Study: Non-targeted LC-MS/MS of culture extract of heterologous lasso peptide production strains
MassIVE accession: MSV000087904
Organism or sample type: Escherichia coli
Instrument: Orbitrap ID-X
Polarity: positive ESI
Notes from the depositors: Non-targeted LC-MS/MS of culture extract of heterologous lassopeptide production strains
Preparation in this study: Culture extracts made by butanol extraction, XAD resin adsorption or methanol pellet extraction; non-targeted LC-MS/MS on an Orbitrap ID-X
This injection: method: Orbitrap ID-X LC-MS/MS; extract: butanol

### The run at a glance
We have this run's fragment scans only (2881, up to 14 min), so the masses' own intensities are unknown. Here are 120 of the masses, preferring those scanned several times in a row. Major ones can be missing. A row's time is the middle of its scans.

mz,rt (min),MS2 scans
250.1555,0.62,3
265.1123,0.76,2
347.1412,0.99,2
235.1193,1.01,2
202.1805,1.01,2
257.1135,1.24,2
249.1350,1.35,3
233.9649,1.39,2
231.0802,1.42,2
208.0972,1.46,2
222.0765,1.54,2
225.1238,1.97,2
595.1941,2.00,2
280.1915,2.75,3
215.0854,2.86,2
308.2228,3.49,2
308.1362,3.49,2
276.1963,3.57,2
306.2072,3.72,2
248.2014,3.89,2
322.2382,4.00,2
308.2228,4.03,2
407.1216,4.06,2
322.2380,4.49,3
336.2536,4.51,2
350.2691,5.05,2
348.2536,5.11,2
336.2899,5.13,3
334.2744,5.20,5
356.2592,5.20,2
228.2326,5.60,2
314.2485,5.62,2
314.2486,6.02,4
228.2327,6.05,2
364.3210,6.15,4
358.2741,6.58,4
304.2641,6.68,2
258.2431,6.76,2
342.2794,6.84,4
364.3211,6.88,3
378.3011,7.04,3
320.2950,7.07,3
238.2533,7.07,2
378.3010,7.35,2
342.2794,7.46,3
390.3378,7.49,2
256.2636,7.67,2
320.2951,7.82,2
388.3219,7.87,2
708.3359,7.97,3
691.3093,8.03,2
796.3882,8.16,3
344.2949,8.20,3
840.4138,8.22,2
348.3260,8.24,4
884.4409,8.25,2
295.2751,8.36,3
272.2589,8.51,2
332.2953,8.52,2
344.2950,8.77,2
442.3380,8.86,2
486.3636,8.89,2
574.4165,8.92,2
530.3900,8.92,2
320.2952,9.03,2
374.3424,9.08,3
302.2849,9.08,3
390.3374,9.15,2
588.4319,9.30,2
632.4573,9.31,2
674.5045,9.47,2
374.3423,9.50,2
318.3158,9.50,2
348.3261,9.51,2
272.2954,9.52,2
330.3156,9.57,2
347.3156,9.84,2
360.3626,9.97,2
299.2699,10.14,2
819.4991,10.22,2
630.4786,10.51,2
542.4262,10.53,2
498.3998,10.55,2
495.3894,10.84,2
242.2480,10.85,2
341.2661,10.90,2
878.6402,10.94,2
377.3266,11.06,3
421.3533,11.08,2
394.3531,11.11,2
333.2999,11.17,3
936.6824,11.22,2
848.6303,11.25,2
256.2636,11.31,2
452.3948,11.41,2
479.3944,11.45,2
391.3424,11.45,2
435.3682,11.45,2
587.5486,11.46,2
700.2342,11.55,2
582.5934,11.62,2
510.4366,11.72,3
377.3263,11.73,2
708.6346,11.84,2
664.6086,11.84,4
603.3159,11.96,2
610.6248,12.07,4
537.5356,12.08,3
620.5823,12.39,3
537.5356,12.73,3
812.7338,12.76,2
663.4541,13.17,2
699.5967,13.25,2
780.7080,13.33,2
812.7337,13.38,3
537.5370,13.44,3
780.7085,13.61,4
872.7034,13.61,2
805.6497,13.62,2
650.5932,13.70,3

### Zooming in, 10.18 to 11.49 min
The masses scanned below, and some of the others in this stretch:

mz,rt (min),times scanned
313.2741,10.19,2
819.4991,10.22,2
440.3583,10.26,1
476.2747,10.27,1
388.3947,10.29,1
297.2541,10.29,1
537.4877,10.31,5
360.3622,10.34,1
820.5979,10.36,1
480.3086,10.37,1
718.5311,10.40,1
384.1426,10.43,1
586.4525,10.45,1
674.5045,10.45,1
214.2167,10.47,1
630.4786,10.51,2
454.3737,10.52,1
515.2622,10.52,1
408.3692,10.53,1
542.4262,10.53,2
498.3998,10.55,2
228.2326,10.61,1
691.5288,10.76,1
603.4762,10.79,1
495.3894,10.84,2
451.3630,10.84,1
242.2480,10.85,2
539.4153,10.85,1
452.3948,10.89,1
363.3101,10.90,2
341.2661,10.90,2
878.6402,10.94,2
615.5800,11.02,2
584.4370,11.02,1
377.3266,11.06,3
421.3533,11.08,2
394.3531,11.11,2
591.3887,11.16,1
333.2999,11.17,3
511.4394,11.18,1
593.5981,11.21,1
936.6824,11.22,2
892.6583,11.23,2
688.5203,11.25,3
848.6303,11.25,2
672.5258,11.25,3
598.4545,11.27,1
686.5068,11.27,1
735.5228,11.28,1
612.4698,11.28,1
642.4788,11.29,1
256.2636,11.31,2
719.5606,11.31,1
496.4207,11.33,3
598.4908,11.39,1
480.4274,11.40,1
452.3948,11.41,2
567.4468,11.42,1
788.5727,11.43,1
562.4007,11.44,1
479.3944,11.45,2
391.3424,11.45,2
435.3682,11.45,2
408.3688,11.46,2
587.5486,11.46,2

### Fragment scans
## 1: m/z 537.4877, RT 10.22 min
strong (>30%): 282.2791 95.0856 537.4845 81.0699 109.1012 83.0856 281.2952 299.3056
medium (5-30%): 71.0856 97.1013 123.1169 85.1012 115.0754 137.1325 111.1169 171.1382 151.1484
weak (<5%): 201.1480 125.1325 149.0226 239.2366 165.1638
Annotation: Low-mass fragments fit 171.1382 C10H19O2+, 151.1484 C11H19+, 137.1325 C10H17+, 123.1169 C9H15+, 115.0754 C6H11O2+, 111.1169 C8H15+, 109.1012 C8H13+, 97.1013 C7H13+, 95.0856 C7H11+, 85.1012 C6H13+, 83.0856 C6H11+, 81.0699 C6H9+, 71.0856 C5H11+.

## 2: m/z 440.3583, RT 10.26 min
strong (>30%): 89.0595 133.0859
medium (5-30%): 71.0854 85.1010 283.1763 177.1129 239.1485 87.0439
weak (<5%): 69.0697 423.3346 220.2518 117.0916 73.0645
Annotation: [M+NH4]+ of C22H46O7; a weak lead is CCCCCCCCCCOCCOCCOCCOCCOCCOCCO or something close to it. (p = 0.62). Likely class: Organooxygen compounds.
Annotated peaks:
239.1485 C10H23O6+
177.1129 C8H17O4+
133.0859 C6H13O3+
89.0595 C4H9O2+
87.0439 C4H7O2+
85.1010 C6H13+
71.0854 C5H11+
69.0697 C5H9+

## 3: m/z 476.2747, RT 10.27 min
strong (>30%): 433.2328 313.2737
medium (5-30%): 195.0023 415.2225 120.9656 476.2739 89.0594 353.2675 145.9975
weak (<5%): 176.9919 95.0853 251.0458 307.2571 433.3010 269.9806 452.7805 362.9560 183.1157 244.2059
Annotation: LPE 16:0, C21H44NO7P, [M+Na]+ (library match). Compound class: lysophosphatidylethanolamine.
Annotated peaks:
476.2739 C21H44NNaO7P+ (precursor)
433.2328 C19H39NaO7P+ loss of C2H5N
415.2225 C19H37NaO6P+ loss of C2H7NO
313.2737 C19H37O3+
195.0023 C3H9NaO6P+
176.9919 C3H7NaO5P+
145.9975 C2H6NNaO3P+

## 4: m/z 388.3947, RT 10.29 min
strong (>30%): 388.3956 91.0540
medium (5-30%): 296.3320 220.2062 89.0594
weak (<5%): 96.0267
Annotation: Likely N-Benzyldimethylstearyl ammonium, CCCCCCCCCCCCCCCCCC[N+](C)(C)Cc1ccccc1 or a close isomer (C27H50N, [M]+). (p = 0.85). Likely class: Benzene and substituted derivatives.
Annotated peaks:
388.3956 C27H50N+ (precursor)
220.2062 C15H26N+
91.0540 C7H7+

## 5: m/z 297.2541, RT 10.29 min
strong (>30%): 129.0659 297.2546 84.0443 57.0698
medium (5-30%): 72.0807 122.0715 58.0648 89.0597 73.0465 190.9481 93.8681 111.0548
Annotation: Ion formula probably C17H33N2O2+. (p = 0.72).
Ranked candidates for C17H32N2O2 [M+H]+:
0.20 N-dodecyl-5-oxopyrrolidine-2-carboxamide, CCCCCCCCCCCCNC(=O)C1CCC(=O)N1
0.80 none of these
Annotated peaks:
297.2546 C17H33N2O2+ (precursor)
129.0659 C5H9N2O2+
122.0715 C8H10O+•
111.0548 C5H7N2O+
84.0443 C4H6NO+
72.0807 C4H10N+
58.0648 C3H8N+
57.0698 C4H9+

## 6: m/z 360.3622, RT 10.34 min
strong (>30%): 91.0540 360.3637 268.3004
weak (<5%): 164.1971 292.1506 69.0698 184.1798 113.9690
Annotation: Composition C25H46N+; not identified further. (p = 0.97). Likely class: Benzene and substituted derivatives.
Annotated peaks:
360.3637 C25H46N+ (precursor)
268.3004 C18H38N+ loss of C7H8
91.0540 C7H7+

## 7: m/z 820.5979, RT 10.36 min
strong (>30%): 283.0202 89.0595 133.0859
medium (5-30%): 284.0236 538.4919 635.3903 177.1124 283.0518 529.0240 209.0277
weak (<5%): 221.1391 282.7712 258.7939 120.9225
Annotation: Ion formula probably C40H86NO15+. This spectrum alone may not be enough to confirm it.

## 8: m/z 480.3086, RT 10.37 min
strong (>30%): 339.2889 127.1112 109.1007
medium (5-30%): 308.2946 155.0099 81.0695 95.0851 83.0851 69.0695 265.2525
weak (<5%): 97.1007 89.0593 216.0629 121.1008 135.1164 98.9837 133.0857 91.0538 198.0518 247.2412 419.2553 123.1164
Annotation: Lipid: LPE 18:1 (C23H46NO7P, [M+H]+). Double-bond position and branching are not determined.
Annotated peaks:
339.2889 C21H39O3+
308.2946 C20H38NO+
265.2525 C18H33O+
155.0099 C3H8O5P+
127.1112 C8H15O+
109.1007 C8H13+
95.0851 C7H11+
83.0851 C6H11+
81.0695 C6H9+
69.0695 C5H9+

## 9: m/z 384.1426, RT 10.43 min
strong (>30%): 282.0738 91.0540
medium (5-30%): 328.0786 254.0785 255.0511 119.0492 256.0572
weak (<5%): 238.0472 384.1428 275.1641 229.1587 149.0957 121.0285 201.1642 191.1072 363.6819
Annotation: C19H20F3NO4, [M+H]+, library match (level 2). SMILES CCCCOC(=O)C(C)Oc1ccc(Oc2ccc(C(F)(F)F)cn2)cc1.
Annotated peaks:
384.1428 C19H21F3NO4+ (precursor)
328.0786 C15H13F3NO4+ from *OC(=O)C(C)Oc1ccc(Oc2ccc(C(F)(F)F)cn2)cc1
282.0738 C14H11F3NO2+ from *C(C)Oc1ccc(Oc2ccc(C(F)(F)F)cn2)cc1
256.0572 C12H9F3NO2+ from *Oc1ccc(Oc2ccc(C(F)(F)F)cn2)cc1
254.0785 C13H11F3NO+
238.0472 C12H7F3NO+ from *c1ccc(Oc2ccc(C(F)(F)F)cn2)cc1
91.0540 C7H7+

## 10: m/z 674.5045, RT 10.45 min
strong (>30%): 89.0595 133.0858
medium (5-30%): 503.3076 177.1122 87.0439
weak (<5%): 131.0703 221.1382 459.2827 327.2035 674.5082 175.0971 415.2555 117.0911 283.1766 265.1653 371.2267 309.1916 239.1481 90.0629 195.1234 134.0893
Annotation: Ion C33H72NO12+, likely [M+NH4]+ of C33H68O12; structure open. (p = 0.95). Likely class: Organooxygen compounds.
Ranked candidates for C33H68O12 [M+NH4]+:
0.26 CCCCCCCCCCCOCCOCCOCCOCCOCCOCCOCCOCCOCCOCCOCCO
0.04 CCCCCCCCCC(C)OCCOCCOCCOCCOCCOCCOCCOCCOCCOCCOCCO (in silico)
0.70 none of these
Annotated peaks:
674.5082 C33H72NO12+ (precursor)
177.1122 C8H17O4+
133.0858 C6H13O3+
89.0595 C4H9O2+
87.0439 C4H7O2+

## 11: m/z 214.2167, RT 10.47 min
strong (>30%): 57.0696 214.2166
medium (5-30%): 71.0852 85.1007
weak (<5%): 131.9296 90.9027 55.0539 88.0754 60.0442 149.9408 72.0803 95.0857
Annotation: Composition C13H28NO+; not identified further. (p = 1.00).
Annotated peaks:
214.2166 C13H28NO+ (precursor)
85.1007 C6H13+
71.0852 C5H11+
57.0696 C4H9+

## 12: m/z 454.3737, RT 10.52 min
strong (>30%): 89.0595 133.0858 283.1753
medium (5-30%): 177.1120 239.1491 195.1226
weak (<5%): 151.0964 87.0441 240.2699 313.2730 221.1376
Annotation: Ion C23H52NO7+, likely [M+NH4]+ of C23H48O7; structure open. (p = 0.98). Likely class: Organooxygen compounds.
Ranked candidates for C23H48O7 [M+NH4]+:
0.13 CCCCCCCCCCCOCCOCCOCCOCCOCCOCCO
0.11 CCCCCCCCCC(C)OCCOCCOCCOCCOCCOCCO (in silico)
0.03 CCCCCCC(CCCC)OCCOCCOCCOCCOCCOCCO
0.03 CCCCCCCCC(CC)OCCOCCOCCOCCOCCOCCO (in silico)
0.70 none of these
Annotated peaks:
283.1753 C12H27O7+
239.1491 C10H23O6+
195.1226 C8H19O5+
177.1120 C8H17O4+
133.0858 C6H13O3+
89.0595 C4H9O2+

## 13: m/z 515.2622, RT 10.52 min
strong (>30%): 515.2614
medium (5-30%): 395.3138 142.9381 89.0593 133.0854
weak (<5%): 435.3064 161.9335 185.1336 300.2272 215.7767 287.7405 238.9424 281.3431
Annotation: Low-mass fragments fit 133.0854 C6H13O3+, 89.0593 C4H9O2+.

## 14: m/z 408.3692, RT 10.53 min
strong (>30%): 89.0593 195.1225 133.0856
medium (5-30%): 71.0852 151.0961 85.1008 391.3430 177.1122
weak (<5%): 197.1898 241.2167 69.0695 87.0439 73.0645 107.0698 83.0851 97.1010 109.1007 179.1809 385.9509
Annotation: [M+NH4]+ of C22H46O5; a weak lead is 2-[2-[2-(2-tetradecoxyethoxy)ethoxy]ethoxy]ethanol, CCCCCCCCCCCCCCOCCOCCOCCOCCO or something close to it. (p = 0.64). Likely class: Organooxygen compounds.
Annotated peaks:
197.1898 C13H25O+
195.1225 C8H19O5+
151.0961 C6H15O4+
85.1008 C6H13+
71.0852 C5H11+

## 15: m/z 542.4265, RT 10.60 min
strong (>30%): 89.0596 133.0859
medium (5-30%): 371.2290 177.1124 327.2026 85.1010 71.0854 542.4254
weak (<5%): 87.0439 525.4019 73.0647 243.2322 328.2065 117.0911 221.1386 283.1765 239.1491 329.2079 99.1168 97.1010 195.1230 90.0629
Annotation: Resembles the [M+NH4]+ spectrum of Polidocanol (CCCCCCCCCCCCOCCOCCOCCOCCOCCOCCOCCOCCOCCO, m/z 600.4681); the precursor differs by -C3H6O. Ion C27H60NO9+, neutral C27H56O9. The formula is firmer than the structure.
Annotated peaks:
542.4254 C27H60NO9+ (precursor)
243.2322 C15H31O2+
239.1491 C10H23O6+
221.1386 C10H21O5+
195.1230 C8H19O5+
177.1124 C8H17O4+
133.0859 C6H13O3+
117.0911 C6H13O2+
99.1168 C7H15+
97.1010 C7H13+
89.0596 C4H9O2+
87.0439 C4H7O2+
85.1010 C6H13+
73.0647 C4H9O+
71.0854 C5H11+

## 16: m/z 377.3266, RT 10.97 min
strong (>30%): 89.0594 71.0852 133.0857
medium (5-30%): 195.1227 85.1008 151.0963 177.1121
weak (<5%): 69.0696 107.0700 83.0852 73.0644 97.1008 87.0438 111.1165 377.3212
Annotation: [M+H]+ of C21H44O5; a weak lead is 2-[2-[2-(2-tridecoxyethoxy)ethoxy]ethoxy]ethanol, CCCCCCCCCCCCCOCCOCCOCCOCCO or something close to it. (p = 0.58). Likely class: Organooxygen compounds.
Annotated peaks:
377.3212 C21H45O5+ (precursor)
195.1227 C8H19O5+
151.0963 C6H15O4+
85.1008 C6H13+
71.0852 C5H11+
69.0696 C5H9+

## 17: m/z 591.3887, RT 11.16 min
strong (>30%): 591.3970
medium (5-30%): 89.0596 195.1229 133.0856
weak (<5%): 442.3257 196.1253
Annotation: Low-mass fragments fit 133.0856 C6H13O3+, 89.0596 C4H9O2+.

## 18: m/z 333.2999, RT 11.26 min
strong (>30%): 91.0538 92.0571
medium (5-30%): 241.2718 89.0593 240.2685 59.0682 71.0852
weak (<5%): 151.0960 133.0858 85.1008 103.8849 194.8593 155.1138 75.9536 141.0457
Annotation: Ion C19H41O4+, likely [M+H]+ of C19H40O4; structure open. (p = 0.76).
Ranked candidates for C19H40O4 [M+H]+:
0.46 2-[2-(2-tridecoxyethoxy)ethoxy]ethanol, CCCCCCCCCCCCCOCCOCCOCCO
0.03 2-[2-[2-(11-methyldodecoxy)ethoxy]ethoxy]ethanol, CC(C)CCCCCCCCCCOCCOCCOCCO
0.51 none of these
Annotated peaks:
91.0538 C7H7+
71.0852 C5H11+

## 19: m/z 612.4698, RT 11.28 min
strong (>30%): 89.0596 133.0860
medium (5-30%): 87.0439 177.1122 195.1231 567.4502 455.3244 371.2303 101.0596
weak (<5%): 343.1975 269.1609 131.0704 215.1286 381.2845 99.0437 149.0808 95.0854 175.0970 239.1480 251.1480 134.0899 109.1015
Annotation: Ion C31H66NO10+, likely [M+NH4]+ of C31H62O10; structure open. (p = 0.77).
Annotated peaks:
195.1231 C8H19O5+
177.1122 C8H17O4+
133.0860 C6H13O3+
131.0704 C6H11O3+
101.0596 C5H9O2+
89.0596 C4H9O2+
87.0439 C4H7O2+

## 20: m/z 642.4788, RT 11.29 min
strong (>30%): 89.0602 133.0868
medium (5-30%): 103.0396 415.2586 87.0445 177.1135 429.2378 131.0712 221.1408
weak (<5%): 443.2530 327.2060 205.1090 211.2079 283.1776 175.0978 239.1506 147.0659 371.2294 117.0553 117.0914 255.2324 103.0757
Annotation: Low-mass fragments fit 89.0602 C4H9O2+, 87.0445 C4H7O2+.

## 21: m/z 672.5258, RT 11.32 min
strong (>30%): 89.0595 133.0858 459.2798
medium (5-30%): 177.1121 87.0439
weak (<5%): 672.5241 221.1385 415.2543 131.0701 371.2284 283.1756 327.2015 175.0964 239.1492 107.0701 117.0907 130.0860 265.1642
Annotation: Ion C34H74NO11+, likely [M+NH4]+ of C34H70O11; structure open. (p = 0.93).
Ranked candidates for C34H70O11 [M+NH4]+:
0.28 CCCCCCCCCCCCCCOCCOCCOCCOCCOCCOCCOCCOCCOCCOCCO
0.05 CCCCCCCCCCCCC(C)OCCOCCOCCOCCOCCOCCOCCOCCOCCOCCO (in silico)
0.67 none of these
Annotated peaks:
672.5241 C34H74NO11+ (precursor)
459.2798 C20H43O11+
177.1121 C8H17O4+
133.0858 C6H13O3+
89.0595 C4H9O2+
87.0439 C4H7O2+

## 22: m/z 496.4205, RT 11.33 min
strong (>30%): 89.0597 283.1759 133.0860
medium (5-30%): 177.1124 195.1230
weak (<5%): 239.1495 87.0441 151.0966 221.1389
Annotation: Ion C26H58NO7+, likely [M+NH4]+ of C26H54O7; structure open. (p = 0.92). Likely class: Organooxygen compounds.
Annotated peaks:
239.1495 C10H23O6+
195.1230 C8H19O5+

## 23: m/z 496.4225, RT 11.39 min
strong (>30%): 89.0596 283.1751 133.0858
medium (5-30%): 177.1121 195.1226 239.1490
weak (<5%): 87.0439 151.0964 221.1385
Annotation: Ion C26H58NO7+, likely [M+NH4]+ of C26H54O7; structure open. (p = 0.92). Likely class: Organooxygen compounds.
Annotated peaks:
283.1751 C12H27O7+
239.1490 C10H23O6+
195.1226 C8H19O5+

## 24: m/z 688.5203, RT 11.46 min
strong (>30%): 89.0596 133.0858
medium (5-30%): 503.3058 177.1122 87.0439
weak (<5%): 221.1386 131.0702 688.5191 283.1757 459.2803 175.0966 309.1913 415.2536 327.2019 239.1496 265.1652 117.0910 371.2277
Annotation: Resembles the [M+NH4]+ spectrum of Polidocanol (CCCCCCCCCCCCOCCOCCOCCOCCOCCOCCOCCOCCOCCO, m/z 600.4681); the precursor differs by +C4H8O2. So [M+NH4]+ of C34H70O12. The link is tentative.
Annotated peaks:
688.5191 C34H74NO12+ (precursor)
503.3058 C22H47O12+
459.2803 C20H43O11+
415.2536 C18H39O10+
371.2277 C16H35O9+
327.2019 C14H31O8+
309.1913 C14H29O7+
283.1757 C12H27O7+
265.1652 C12H25O6+
239.1496 C10H23O6+
221.1386 C10H21O5+
177.1122 C8H17O4+
175.0966 C8H15O4+
133.0858 C6H13O3+
131.0702 C6H11O3+
117.0910 C6H13O2+
89.0596 C4H9O2+
87.0439 C4H7O2+

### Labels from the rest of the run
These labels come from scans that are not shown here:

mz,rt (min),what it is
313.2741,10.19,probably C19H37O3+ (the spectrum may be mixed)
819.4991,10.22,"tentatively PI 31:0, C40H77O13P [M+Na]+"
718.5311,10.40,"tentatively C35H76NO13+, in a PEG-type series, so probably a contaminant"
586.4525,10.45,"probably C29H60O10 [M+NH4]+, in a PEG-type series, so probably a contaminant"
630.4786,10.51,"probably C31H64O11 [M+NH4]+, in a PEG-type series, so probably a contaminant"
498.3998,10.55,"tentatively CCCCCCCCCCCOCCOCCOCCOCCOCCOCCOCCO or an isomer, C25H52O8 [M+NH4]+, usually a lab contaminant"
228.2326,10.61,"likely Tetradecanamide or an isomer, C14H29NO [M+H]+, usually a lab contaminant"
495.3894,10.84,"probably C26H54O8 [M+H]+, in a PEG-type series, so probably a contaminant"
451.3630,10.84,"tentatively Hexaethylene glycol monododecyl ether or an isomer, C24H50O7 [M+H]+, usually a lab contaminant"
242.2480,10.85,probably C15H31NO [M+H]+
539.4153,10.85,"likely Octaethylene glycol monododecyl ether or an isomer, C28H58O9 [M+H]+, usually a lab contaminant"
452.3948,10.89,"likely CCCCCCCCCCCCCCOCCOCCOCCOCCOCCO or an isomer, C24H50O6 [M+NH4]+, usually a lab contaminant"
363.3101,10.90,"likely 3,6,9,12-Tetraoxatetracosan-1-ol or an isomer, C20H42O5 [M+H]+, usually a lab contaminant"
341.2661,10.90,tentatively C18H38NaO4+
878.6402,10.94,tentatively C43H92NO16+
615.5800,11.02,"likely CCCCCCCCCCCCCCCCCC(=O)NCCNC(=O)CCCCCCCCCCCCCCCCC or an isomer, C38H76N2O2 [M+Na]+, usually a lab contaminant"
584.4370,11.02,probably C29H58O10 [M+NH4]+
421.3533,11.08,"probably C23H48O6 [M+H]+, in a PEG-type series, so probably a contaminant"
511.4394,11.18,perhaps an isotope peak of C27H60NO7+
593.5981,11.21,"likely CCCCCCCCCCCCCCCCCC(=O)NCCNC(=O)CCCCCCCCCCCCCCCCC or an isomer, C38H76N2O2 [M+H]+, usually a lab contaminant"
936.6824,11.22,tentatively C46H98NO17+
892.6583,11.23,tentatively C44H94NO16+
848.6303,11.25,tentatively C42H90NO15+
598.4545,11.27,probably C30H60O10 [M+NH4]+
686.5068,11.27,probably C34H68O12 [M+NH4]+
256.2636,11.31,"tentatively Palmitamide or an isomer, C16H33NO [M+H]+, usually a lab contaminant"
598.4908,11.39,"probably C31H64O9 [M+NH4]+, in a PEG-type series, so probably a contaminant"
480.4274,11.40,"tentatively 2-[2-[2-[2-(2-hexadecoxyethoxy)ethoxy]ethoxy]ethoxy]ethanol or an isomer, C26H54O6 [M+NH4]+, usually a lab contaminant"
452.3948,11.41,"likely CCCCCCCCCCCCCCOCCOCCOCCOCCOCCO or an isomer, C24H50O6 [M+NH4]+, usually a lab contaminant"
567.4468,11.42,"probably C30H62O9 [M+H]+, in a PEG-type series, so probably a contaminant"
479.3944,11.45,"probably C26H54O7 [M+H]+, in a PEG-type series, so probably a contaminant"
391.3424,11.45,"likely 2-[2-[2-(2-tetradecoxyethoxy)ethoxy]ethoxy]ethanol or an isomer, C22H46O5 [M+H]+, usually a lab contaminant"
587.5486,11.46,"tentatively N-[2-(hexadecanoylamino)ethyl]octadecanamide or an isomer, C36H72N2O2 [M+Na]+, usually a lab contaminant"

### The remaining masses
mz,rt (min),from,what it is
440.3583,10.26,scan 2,"tentatively CCCCCCCCCCOCCOCCOCCOCCOCCOCCO or an isomer, C22H46O7 [M+NH4]+, usually a lab contaminant"
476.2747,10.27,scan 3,"putatively LPE 16:0, C21H44NO7P [M+Na]+"
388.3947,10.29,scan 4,"likely N-Benzyldimethylstearyl ammonium or an isomer, C27H50N [M]+, usually a lab contaminant"
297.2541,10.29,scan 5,tentatively C17H33N2O2+
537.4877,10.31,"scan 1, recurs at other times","unknown (perhaps background, or a peak's tail)"
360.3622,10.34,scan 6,C25H46N+
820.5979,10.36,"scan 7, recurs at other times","tentatively C40H86NO15+ (perhaps background, or a peak's tail)"
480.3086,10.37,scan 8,"LPE 18:1, C23H46NO7P [M+H]+"
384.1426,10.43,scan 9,"putatively CCCCOC(=O)C(C)Oc1ccc(Oc2ccc(C(F)(F)F)cn2)cc1, C19H20F3NO4 [M+H]+"
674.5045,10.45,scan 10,"probably C33H68O12 [M+NH4]+, in a PEG-type series, so probably a contaminant"
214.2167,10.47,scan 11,C13H28NO+
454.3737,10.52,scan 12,"probably C23H48O7 [M+NH4]+, in a PEG-type series, so probably a contaminant"
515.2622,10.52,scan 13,unknown
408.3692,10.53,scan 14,"tentatively 2-[2-[2-(2-tetradecoxyethoxy)ethoxy]ethoxy]ethanol or an isomer, C22H46O5 [M+NH4]+, usually a lab contaminant"
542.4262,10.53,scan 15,"probably C27H56O9 [M+NH4]+, in a PEG-type series, so probably a contaminant"
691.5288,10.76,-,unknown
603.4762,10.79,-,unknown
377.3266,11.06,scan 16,"tentatively 2-[2-[2-(2-tridecoxyethoxy)ethoxy]ethoxy]ethanol or an isomer, C21H44O5 [M+H]+, usually a lab contaminant"
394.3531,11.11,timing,"probably [M+NH4]+ of the molecule that gives 377.3266 (C21H44O5), usually a lab contaminant"
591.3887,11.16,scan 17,unknown
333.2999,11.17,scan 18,"probably C19H40O4 [M+H]+, in a PEG-type series, so probably a contaminant"
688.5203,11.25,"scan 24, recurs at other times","probably C34H70O12 [M+NH4]+ (perhaps background, or a peak's tail)"
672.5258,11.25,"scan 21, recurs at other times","probably C34H70O11 [M+NH4]+ (perhaps background, or a peak's tail)"
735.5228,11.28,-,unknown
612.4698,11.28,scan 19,probably C31H62O10 [M+NH4]+
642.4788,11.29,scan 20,unknown
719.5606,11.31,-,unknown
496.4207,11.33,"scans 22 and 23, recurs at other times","probably C26H54O7 [M+NH4]+ (perhaps background, or a peak's tail)"
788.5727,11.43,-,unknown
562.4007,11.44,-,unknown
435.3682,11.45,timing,"probably [M+H]+ of the molecule that gives 452.3948 (likely CCCCCCCCCCCCCCOCCOCCOCCOCCOCCO or an isomer), usually a lab contaminant"
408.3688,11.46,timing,"probably [M+NH4]+ of the molecule that gives 391.3424 (C22H46O5), usually a lab contaminant"

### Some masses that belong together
- At 11.06 min, 2 masses probably come from one molecule, tentatively 2-[2-[2-(2-tridecoxyethoxy)ethoxy]ethoxy]ethanol or an isomer (C21H44O5), usually a lab contaminant: 377.3266 [M+H]+ and 394.3531 [M+NH4]+.
- At 11.41 min, 2 masses probably come from one molecule, likely CCCCCCCCCCCCCCOCCOCCOCCOCCOCCO or an isomer (C24H50O6), usually a lab contaminant: 452.3948 [M+NH4]+ and 435.3682 [M+H]+.
- At 11.45 min, 2 masses probably come from one molecule, likely 2-[2-[2-(2-tetradecoxyethoxy)ethoxy]ethoxy]ethanol or an isomer (C22H46O5), usually a lab contaminant: 391.3424 [M+H]+ and 408.3688 [M+NH4]+.